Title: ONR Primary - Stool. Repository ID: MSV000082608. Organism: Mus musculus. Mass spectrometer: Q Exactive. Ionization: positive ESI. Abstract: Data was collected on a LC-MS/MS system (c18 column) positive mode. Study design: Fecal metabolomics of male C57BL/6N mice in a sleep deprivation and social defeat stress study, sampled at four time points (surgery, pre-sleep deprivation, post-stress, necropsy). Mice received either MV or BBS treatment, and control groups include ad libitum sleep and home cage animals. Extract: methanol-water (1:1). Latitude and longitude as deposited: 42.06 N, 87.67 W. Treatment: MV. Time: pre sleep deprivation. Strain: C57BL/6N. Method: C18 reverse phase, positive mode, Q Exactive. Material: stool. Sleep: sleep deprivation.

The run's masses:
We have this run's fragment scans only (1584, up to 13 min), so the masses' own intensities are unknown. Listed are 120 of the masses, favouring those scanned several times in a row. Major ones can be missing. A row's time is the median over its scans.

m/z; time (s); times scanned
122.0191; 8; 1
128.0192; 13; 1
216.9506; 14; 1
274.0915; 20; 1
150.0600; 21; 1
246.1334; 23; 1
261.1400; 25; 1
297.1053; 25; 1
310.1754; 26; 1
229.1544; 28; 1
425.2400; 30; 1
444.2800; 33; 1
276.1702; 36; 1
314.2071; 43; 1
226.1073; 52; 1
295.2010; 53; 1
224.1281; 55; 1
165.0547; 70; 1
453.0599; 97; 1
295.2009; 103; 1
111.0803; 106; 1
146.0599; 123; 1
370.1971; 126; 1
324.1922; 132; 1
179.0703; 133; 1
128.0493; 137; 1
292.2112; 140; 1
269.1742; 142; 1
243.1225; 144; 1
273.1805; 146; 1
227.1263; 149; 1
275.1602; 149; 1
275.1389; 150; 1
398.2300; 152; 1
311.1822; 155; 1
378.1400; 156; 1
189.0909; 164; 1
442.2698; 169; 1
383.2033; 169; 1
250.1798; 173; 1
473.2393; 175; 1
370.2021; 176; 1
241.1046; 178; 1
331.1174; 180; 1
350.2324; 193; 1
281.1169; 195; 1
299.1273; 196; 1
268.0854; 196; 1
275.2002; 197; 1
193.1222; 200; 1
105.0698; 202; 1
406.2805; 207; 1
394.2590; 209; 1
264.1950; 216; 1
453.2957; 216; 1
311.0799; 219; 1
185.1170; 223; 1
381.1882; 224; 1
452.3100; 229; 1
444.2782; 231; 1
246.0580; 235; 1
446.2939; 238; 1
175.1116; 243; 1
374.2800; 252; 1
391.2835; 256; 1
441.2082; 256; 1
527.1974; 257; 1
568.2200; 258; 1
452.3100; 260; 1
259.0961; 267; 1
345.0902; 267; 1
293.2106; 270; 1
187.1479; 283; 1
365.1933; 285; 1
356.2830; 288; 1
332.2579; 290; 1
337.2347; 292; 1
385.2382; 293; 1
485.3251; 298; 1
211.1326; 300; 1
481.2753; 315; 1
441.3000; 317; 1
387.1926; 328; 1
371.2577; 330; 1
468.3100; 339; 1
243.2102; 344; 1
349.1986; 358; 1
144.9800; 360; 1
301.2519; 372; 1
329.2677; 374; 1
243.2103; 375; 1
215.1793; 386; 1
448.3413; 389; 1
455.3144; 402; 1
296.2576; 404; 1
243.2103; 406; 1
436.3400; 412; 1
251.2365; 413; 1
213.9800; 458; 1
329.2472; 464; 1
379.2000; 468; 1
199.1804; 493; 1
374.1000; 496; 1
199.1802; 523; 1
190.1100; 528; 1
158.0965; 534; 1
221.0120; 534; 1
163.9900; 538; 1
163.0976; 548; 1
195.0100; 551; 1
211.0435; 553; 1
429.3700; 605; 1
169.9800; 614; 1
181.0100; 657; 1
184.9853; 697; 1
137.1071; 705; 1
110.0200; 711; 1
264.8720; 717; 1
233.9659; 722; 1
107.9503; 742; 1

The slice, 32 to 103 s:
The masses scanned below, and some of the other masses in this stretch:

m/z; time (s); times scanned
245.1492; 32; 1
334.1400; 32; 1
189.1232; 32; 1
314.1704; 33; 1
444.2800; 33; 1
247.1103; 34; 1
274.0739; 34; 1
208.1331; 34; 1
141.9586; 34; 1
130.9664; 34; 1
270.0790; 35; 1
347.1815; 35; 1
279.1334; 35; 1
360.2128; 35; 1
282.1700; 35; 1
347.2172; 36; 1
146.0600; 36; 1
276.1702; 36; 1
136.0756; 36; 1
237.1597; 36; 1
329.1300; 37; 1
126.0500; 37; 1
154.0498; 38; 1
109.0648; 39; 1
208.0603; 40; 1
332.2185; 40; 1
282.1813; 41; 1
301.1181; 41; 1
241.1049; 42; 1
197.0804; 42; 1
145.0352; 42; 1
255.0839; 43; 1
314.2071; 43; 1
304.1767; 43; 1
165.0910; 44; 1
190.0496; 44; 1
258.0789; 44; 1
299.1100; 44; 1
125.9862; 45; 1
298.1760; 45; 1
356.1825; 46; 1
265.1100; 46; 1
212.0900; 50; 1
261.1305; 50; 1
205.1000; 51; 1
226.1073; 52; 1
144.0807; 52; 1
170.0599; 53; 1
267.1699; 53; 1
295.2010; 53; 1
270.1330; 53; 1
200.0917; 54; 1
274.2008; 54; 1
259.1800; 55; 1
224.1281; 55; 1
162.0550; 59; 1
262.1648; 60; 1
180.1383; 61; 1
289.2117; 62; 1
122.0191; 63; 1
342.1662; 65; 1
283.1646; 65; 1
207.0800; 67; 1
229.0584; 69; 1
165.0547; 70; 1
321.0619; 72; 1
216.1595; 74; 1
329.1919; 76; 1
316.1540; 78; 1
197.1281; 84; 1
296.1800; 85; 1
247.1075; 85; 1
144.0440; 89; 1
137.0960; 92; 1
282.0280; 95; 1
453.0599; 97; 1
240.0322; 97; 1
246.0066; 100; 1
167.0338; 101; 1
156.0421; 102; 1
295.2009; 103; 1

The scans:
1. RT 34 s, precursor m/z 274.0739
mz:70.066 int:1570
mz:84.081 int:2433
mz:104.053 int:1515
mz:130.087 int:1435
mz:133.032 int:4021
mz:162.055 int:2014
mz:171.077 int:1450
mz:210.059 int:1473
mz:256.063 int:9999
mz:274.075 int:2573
C11H16NO5S+; most likely C11H15NO5S as [M+H]+. No structure assigned. (p = 0.95).
Ranked candidates for C11H15NO5S [M+H]+: CSCCC(NC(=O)c1ccc(CO)o1)C(=O)O (in silico) (16%); something else (84%)
Assigned peaks: m/z 274.075 C11H16NO5S+ (precursor); m/z 256.063 C11H14NO4S+; m/z 210.059 C10H12NO2S+; m/z 162.055 C9H8NO2+; m/z 133.032 C5H9O2S+; m/z 130.087 C6H12NO2+; m/z 104.053 C4H10NS+; m/z 84.081 C5H10N+; m/z 70.066 C4H8N+

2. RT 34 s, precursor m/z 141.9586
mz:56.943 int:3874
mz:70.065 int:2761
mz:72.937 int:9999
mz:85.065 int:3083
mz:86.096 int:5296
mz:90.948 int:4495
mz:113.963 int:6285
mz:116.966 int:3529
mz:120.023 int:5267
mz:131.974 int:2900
Probably not a sample metabolite as such: iron adduct ion, FeC3H4NO2+. (p = 0.97)

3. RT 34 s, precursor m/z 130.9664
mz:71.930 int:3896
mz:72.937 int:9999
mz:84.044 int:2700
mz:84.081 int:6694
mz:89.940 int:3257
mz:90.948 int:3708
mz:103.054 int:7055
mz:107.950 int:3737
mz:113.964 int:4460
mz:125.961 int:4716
Probably not a sample metabolite as such: iron adduct ion, FeC2H5NO2+. (p = 0.97)

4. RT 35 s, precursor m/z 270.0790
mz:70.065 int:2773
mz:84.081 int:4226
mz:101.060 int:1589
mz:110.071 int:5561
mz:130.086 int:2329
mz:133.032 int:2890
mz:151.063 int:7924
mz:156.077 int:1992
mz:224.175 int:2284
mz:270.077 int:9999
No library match. No confident formula. Low-mass fragments fit 130.086 C6H12NO2+, 101.060 C5H9O2+, 84.081 C5H10N+, 70.065 C4H8N+.

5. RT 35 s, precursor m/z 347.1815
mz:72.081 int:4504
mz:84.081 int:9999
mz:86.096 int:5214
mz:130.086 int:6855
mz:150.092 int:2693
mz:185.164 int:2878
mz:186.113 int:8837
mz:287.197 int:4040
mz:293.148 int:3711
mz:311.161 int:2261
Best ion formula, uncertain: C15H27N2O7+. A better scan would help confirm this. (p = 0.73).
Assigned peaks: m/z 311.161 C15H23N2O5+; m/z 293.148 C15H21N2O4+; m/z 186.113 C9H16NO3+; m/z 185.164 C10H21N2O+; m/z 150.092 C9H12NO+; m/z 130.086 C6H12NO2+; m/z 86.096 C5H12N+; m/z 84.081 C5H10N+; m/z 72.081 C4H10N+

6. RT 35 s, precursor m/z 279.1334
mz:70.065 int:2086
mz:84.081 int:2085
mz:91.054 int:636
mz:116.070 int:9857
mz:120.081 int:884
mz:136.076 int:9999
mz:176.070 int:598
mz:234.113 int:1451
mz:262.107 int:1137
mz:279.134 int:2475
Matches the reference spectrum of tyrosyl-proline. Formula C14H18N2O4, ion [M+H]+, structure NC(Cc1ccc(O)cc1)C(=O)N1CCCC1C(=O)O.
Assigned peaks: m/z 279.134 C14H19N2O4+ (precursor); m/z 262.107 C14H16NO4+; m/z 234.113 C13H16NO3+; m/z 176.070 C10H10NO2+; m/z 136.076 C8H10NO+ tyrosine immonium; m/z 120.081 C8H10N+ phenylalanine immonium; m/z 116.070 C5H10NO2+ (*N1CCCC1C(=O)O); m/z 91.054 C7H7+ benzyl/tropylium; m/z 84.081 C5H10N+; m/z 70.065 C4H8N+ pyrrolinium (proline/pyrrolidine immonium)

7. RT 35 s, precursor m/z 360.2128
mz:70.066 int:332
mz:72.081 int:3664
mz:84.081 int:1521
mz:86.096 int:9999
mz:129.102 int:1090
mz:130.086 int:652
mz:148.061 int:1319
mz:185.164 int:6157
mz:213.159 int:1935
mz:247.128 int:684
C16H30N3O6+; most likely C16H29N3O6 as [M+H]+. No structure assigned. (p = 0.97).
Ranked candidates for C16H29N3O6 [M+H]+: Ile-Val-Glu, CCC(C)C(N)C(=O)NC(C(=O)NC(CCC(=O)O)C(=O)O)C(C)C (48%); Leu-Val-Glu, CC(C)CC(N)C(=O)NC(C(=O)NC(CCC(=O)O)C(=O)O)C(C)C (6%); Val-Ile-Glu, CCC(C)C(NC(=O)C(N)C(C)C)C(=O)NC(CCC(=O)O)C(=O)O (4%); something else (42%)
Assigned peaks: m/z 247.128 C10H19N2O5+; m/z 213.159 C11H21N2O2+; m/z 185.164 C10H21N2O+; m/z 148.061 C5H10NO4+; m/z 130.086 C6H12NO2+; m/z 129.102 C6H13N2O+; m/z 86.096 C5H12N+; m/z 84.081 C5H10N+; m/z 72.081 C4H10N+

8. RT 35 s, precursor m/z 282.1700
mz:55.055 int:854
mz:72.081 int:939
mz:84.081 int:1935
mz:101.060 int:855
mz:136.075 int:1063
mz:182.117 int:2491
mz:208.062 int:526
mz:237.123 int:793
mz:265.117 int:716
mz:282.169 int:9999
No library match. Ranked ion formulas (unconfirmed): C15H24NO4+ 0.43. Low-mass fragments fit 136.075 C8H10NO+, 101.060 C5H9O2+, 84.081 C5H10N+, 72.081 C4H10N+, 55.055 C4H7+.

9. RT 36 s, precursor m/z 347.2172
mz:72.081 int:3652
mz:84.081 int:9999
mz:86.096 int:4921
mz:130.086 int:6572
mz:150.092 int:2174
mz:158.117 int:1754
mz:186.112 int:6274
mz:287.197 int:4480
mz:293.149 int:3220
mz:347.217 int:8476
Best ion formula, uncertain: C16H31N2O6+. (p = 0.81).
Assigned peaks: m/z 347.217 C16H31N2O6+ (precursor); m/z 287.197 C14H27N2O4+; m/z 186.112 C9H16NO3+; m/z 158.117 C8H16NO2+; m/z 150.092 C9H12NO+; m/z 130.086 C6H12NO2+; m/z 86.096 C5H12N+; m/z 84.081 C5H10N+; m/z 72.081 C4H10N+

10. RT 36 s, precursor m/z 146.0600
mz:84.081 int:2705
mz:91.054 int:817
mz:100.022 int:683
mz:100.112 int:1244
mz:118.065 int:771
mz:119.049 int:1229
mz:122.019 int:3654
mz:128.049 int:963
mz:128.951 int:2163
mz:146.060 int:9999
The ion is C9H8NO+.

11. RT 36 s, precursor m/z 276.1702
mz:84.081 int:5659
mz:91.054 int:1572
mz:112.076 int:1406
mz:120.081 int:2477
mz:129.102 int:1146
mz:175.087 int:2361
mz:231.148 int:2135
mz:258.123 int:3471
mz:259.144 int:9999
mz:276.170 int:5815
The ion is C15H22N3O2+. (p = 1.00).
Ranked candidates for C15H21N3O2 [M+H]+: 3-(4-aminobutyl)-6-benzylpiperazine-2,5-dione, NCCCCC1NC(=O)C(Cc2ccccc2)NC1=O (41%); something else (59%)
Assigned peaks: m/z 276.170 C15H22N3O2+ (precursor); m/z 259.144 C15H19N2O2+; m/z 231.148 C14H19N2O+; m/z 175.087 C10H11N2O+; m/z 129.102 C6H13N2O+; m/z 120.081 C8H10N+; m/z 112.076 C6H10NO+; m/z 91.054 C7H7+; m/z 84.081 C5H10N+

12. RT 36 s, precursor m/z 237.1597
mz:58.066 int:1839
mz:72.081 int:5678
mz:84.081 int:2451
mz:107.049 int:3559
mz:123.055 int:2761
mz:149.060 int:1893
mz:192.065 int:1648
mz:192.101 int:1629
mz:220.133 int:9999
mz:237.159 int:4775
[M+H]+ of C13H20N2O2; best candidate, uncertain: N-(4-aminobutyl)-3-(4-hydroxyphenyl)propanimidic acid, NCCCCNC(=O)CCc1ccc(O)cc1. (p = 0.60).
Ranked candidates for C13H20N2O2 [M+H]+: N-(4-aminobutyl)-3-(4-hydroxyphenyl)propanimidic acid, NCCCCNC(=O)CCc1ccc(O)cc1 (60%); N-(4-aminobutyl)-3-(2-hydroxyphenyl)propanamide, NCCCCNC(=O)CCc1ccccc1O (4%); something else (36%)
Assigned peaks: m/z 237.159 C13H21N2O2+ (precursor); m/z 220.133 C13H18NO2+; m/z 192.101 C11H14NO2+; m/z 149.060 C9H9O2+; m/z 123.055 C6H7N2O+; m/z 107.049 C7H7O+; m/z 84.081 C5H10N+; m/z 72.081 C4H10N+; m/z 58.066 C3H8N+

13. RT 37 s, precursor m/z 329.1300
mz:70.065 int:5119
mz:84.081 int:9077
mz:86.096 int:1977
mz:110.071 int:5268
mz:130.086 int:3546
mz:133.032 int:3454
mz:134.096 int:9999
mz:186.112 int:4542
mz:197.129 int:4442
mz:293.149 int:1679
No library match. No confident formula. Low-mass fragments fit 134.096 C9H12N+, 110.071 C5H8N3+, 86.096 C5H12N+, 84.081 C5H10N+, 70.065 C4H8N+.

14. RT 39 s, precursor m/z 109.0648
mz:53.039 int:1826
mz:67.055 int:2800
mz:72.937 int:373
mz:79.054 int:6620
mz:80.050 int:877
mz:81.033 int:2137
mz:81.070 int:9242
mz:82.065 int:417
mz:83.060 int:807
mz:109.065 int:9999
The ion is C7H9O+. (p = 1.00).
Assigned peaks: m/z 109.065 C7H9O+ (precursor); m/z 81.070 C6H9+; m/z 81.033 C5H5O+; m/z 79.054 C6H7+; m/z 67.055 C5H7+; m/z 53.039 C4H5+

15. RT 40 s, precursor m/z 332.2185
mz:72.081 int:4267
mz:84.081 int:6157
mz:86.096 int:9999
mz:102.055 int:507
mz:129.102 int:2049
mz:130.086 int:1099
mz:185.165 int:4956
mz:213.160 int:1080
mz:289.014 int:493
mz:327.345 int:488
C15H30N3O5+; most likely C15H29N3O5 as [M+H]+. No structure assigned. (p = 0.93).
Ranked candidates for C15H29N3O5 [M+H]+: Leu-Val-Thr, CC(C)CC(N)C(=O)NC(C(=O)NC(C(=O)O)C(C)O)C(C)C (8%); Ile-Val-Thr, CCC(C)C(N)C(=O)NC(C(=O)NC(C(=O)O)C(C)O)C(C)C (3%); something else (89%)
Assigned peaks: m/z 213.160 C11H21N2O2+; m/z 185.165 C10H21N2O+; m/z 130.086 C6H12NO2+; m/z 129.102 C6H13N2O+; m/z 102.055 C4H8NO2+; m/z 86.096 C5H12N+; m/z 84.081 C5H10N+; m/z 72.081 C4H10N+

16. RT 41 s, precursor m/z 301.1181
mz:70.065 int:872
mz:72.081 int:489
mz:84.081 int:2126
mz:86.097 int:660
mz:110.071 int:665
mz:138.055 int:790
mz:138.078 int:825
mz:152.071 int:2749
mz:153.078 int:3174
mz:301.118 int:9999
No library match. Ranked ion formulas (unconfirmed): C16H17N2O4+ 0.89. Top candidate: [M+H]+ of C16H16N2O4. Under C16H17N2O4+: fragments: 152.071 C8H10NO2+, 138.055 C7H8NO2+, 84.081 C5H10N+, 72.081 C4H10N+, 70.065 C4H8N+.

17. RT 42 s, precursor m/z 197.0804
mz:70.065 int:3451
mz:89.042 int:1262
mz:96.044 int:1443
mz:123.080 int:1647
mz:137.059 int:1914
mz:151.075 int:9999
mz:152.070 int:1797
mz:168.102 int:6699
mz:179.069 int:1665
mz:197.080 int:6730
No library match. No confident formula. Losses from the precursor: H2O to 179.069, CH2O2 to 151.075, C2H4O2 to 137.059, C2H2O3 to 123.080. Low-mass fragments fit 152.070 C8H10NO2+, 123.080 C8H11O+.

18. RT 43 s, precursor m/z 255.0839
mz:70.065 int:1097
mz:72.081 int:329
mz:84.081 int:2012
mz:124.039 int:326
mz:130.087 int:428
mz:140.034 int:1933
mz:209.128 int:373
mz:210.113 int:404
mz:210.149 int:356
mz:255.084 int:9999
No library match. No confident formula. Low-mass fragments fit 84.081 C5H10N+, 72.081 C4H10N+, 70.065 C4H8N+.

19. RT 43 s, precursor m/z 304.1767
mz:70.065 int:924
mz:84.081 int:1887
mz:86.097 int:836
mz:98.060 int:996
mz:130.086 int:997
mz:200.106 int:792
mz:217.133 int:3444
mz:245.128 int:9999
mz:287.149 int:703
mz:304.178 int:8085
Likely N=C(N)NCCCC1NC(=O)C(Cc2ccccc2)NC1=O or a close isomer (C15H21N5O2, [M+H]+). (p = 0.74).
Assigned peaks: m/z 304.178 C15H22N5O2+ (precursor); m/z 245.128 C14H17N2O2+; m/z 217.133 C13H17N2O+; m/z 200.106 C13H14NO+; m/z 130.086 C6H12NO2+; m/z 98.060 C5H8NO+; m/z 86.097 C5H12N+; m/z 84.081 C5H10N+; m/z 70.065 C4H8N+

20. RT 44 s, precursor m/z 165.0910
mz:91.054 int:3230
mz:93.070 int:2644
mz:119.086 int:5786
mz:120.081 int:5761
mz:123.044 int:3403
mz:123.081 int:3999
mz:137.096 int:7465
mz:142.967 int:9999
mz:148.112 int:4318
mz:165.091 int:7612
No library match. No confident formula. Losses from the precursor: CO to 137.096, C2H2O to 123.081, C3H6 to 123.044, CH2O2 to 119.086. Low-mass fragments fit 137.096 C9H13O+, 123.081 C8H11O+, 123.044 C7H7O2+, 120.081 C8H10N+, 119.086 C9H11+, 93.070 C7H9+, 91.054 C7H7+.

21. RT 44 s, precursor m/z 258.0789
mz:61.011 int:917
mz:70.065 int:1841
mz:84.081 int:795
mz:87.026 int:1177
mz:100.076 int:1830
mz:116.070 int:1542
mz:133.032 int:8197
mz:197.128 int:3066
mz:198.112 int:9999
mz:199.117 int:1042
Best ion formula, uncertain: C11H16NO4S+. The call may need more than this one scan. (p = 0.69).
Assigned peaks: m/z 198.112 C10H16NO3+; m/z 133.032 C5H9O2S+; m/z 116.070 C5H10NO2+; m/z 100.076 C5H10NO+; m/z 87.026 C4H7S+; m/z 84.081 C5H10N+; m/z 70.065 C4H8N+; m/z 61.011 C2H5S+

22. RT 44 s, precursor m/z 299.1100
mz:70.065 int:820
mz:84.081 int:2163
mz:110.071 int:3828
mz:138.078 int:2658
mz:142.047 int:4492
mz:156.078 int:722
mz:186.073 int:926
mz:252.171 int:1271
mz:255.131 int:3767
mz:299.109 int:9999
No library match. No confident formula. Low-mass fragments fit 138.078 C5H8N5+, 110.071 C5H8N3+, 84.081 C5H10N+, 70.065 C4H8N+.

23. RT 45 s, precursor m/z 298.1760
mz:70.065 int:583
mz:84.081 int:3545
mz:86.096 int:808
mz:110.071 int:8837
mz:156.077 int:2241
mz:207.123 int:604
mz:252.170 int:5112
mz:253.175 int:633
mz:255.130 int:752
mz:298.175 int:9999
Best ion formula, uncertain: C14H24N3O4+. A better scan would help confirm this. (p = 0.72).
Assigned peaks: m/z 298.175 C14H24N3O4+ (precursor); m/z 252.170 C13H22N3O2+; m/z 156.077 C6H10N3O2+; m/z 110.071 C5H8N3+; m/z 86.096 C5H12N+; m/z 84.081 C5H10N+; m/z 70.065 C4H8N+

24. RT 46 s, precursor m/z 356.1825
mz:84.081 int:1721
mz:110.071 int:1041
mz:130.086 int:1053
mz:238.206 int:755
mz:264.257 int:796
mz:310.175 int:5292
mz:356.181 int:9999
Best ion formula, uncertain: C16H26N3O6+.

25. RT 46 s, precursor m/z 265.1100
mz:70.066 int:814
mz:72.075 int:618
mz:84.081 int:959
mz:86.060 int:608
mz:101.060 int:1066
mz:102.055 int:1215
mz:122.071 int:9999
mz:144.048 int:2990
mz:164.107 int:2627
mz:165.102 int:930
The ion is C12H17N4OS+. (p = 0.99).
Assigned peaks: m/z 165.102 C9H13N2O+; m/z 164.107 C10H14NO+; m/z 144.048 C6H10NOS+; m/z 122.071 C6H8N3+; m/z 86.060 C4H8NO+; m/z 84.081 C5H10N+; m/z 70.066 C4H8N+

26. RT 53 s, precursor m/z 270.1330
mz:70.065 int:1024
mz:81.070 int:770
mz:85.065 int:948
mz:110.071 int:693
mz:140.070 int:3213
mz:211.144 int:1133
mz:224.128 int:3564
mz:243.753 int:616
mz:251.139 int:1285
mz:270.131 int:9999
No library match. No confident formula. Losses from the precursor: CH2O2 to 224.128. Low-mass fragments fit 140.070 C7H10NO2+, 110.071 C5H8N3+, 85.065 C5H9O+, 81.070 C6H9+, 70.065 C4H8N+.

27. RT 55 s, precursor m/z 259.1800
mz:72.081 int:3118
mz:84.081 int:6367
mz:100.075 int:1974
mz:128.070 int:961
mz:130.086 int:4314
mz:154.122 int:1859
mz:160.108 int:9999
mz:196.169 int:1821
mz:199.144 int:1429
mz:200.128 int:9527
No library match. No confident formula. Low-mass fragments fit 154.122 C9H16NO+, 100.075 C5H10NO+, 84.081 C5H10N+, 72.081 C4H10N+.

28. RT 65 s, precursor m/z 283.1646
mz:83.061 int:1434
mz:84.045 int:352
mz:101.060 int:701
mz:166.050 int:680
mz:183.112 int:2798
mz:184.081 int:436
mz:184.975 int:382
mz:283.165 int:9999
C14H23N2O4+; most likely C14H22N2O4 as [M+H]+. No structure assigned. A better scan would help confirm this. (p = 0.75).
Assigned peaks: m/z 283.165 C14H23N2O4+ (precursor); m/z 183.112 C9H15N2O2+; m/z 166.050 C8H8NO3+; m/z 101.060 C5H9O2+; m/z 84.045 C4H6NO+; m/z 83.061 C4H7N2+

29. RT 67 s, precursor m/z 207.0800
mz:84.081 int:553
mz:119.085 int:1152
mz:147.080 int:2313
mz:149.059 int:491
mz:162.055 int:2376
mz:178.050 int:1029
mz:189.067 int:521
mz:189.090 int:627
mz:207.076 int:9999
Probably not a sample metabolite as such: calcium adduct ion, CaC9H15N2O+. (p = 0.52)

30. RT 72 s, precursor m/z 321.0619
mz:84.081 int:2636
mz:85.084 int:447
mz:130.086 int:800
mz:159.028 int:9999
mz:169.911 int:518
[M+Na]+ of C11H14N4O4S; best candidate, uncertain: 5'-Methylthioinosine, CSCC1OC(n2cnc3c(=O)[nH]cnc32)C(O)C1O. (p = 0.54).
Ranked candidates for C11H14N4O4S [M+Na]+: 5'-Methylthioinosine, CSCC1OC(n2cnc3c(=O)[nH]cnc32)C(O)C1O (54%); CC1(n2cnc3c(=O)[nH]cnc32)OC(CO)C(O)C1S (5%); CSC1OC(Cn2cnc3c(=O)[nH]cnc32)C(O)C1O (4%); something else (37%)
Assigned peaks: m/z 159.028 C5H4N4NaO+; m/z 130.086 C6H12NO2+; m/z 84.081 C5H10N+

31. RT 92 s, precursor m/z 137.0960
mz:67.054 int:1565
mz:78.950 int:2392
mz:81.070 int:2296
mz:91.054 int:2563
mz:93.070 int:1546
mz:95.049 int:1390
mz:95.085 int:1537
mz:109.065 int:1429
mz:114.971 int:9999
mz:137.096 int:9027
The ion is C9H13O+.

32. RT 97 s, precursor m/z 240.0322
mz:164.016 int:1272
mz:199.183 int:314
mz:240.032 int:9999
Best ion formula, uncertain: C10H10NO4S+. A better scan would help confirm this. (p = 0.69).
Assigned peaks: m/z 240.032 C10H10NO4S+ (precursor); m/z 164.016 C8H6NOS+

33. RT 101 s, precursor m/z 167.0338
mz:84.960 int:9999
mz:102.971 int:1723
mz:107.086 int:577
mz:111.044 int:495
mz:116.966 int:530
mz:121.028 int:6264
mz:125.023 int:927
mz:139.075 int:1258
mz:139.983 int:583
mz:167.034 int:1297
Best ion formula, uncertain: C8H7O4+. Some main peaks are unassigned, so the spectrum may be mixed.

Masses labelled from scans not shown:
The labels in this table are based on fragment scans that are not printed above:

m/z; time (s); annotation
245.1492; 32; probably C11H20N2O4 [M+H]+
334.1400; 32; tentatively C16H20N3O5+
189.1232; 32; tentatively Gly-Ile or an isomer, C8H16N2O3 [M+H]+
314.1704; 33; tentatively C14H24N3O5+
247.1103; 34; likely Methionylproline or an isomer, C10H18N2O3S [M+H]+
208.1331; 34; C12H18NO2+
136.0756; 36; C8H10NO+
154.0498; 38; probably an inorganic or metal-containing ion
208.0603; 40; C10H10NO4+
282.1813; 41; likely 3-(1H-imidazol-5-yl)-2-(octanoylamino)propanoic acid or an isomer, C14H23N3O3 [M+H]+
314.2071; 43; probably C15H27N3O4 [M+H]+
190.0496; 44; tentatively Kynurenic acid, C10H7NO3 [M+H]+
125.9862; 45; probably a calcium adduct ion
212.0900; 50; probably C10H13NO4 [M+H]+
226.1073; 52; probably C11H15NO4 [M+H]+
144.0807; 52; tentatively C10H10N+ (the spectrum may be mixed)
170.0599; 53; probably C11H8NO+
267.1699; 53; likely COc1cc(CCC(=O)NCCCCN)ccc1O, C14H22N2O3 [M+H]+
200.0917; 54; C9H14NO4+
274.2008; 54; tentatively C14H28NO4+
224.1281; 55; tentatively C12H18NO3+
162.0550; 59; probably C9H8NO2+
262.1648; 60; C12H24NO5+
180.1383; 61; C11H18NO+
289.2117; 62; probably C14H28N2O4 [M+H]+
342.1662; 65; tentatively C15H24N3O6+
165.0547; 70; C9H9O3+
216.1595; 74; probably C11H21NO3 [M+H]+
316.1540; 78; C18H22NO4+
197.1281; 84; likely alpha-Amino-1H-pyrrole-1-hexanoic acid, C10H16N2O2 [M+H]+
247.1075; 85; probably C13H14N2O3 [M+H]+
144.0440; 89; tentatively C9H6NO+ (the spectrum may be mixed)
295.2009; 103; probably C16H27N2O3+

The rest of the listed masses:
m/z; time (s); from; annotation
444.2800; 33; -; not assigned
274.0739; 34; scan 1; probably C11H15NO5S [M+H]+
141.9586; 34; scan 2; probably an iron adduct ion
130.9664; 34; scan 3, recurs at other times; probably an iron adduct ion (perhaps background, or a peak's tail)
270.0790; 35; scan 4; not assigned
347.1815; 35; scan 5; tentatively C15H27N2O7+
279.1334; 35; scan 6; putatively tyrosyl-proline, C14H18N2O4 [M+H]+
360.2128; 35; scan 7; probably C16H29N3O6 [M+H]+
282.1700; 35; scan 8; not assigned
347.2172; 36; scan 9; tentatively C16H31N2O6+
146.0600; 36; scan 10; probably C9H8NO+
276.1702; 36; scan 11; C15H22N3O2+
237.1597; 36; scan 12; tentatively N-(4-aminobutyl)-3-(4-hydroxyphenyl)propanimidic acid, C13H20N2O2 [M+H]+
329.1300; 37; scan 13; not assigned
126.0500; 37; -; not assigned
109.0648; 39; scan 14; C7H9O+
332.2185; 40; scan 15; probably C15H29N3O5 [M+H]+
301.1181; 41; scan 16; not assigned
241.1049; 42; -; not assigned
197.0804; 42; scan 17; not assigned
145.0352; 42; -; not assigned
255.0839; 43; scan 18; not assigned
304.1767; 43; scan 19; likely N=C(N)NCCCC1NC(=O)C(Cc2ccccc2)NC1=O or an isomer, C15H21N5O2 [M+H]+
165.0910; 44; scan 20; not assigned
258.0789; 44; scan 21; tentatively C11H16NO4S+
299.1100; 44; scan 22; not assigned
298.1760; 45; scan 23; tentatively C14H24N3O4+
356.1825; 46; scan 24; tentatively C16H26N3O6+
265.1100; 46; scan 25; C12H17N4OS+
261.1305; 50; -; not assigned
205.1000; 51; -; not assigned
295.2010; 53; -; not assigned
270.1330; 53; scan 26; not assigned
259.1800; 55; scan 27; not assigned
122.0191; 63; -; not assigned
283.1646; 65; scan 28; probably C14H22N2O4 [M+H]+
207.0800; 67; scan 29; probably a calcium adduct ion
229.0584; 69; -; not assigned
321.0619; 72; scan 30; tentatively 5'-Methylthioinosine, C11H14N4O4S [M+Na]+
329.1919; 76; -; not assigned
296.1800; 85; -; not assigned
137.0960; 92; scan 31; probably C9H13O+
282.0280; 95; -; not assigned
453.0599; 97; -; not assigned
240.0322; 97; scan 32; tentatively C10H10NO4S+
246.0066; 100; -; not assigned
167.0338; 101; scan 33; tentatively C8H7O4+ (the spectrum may be mixed)
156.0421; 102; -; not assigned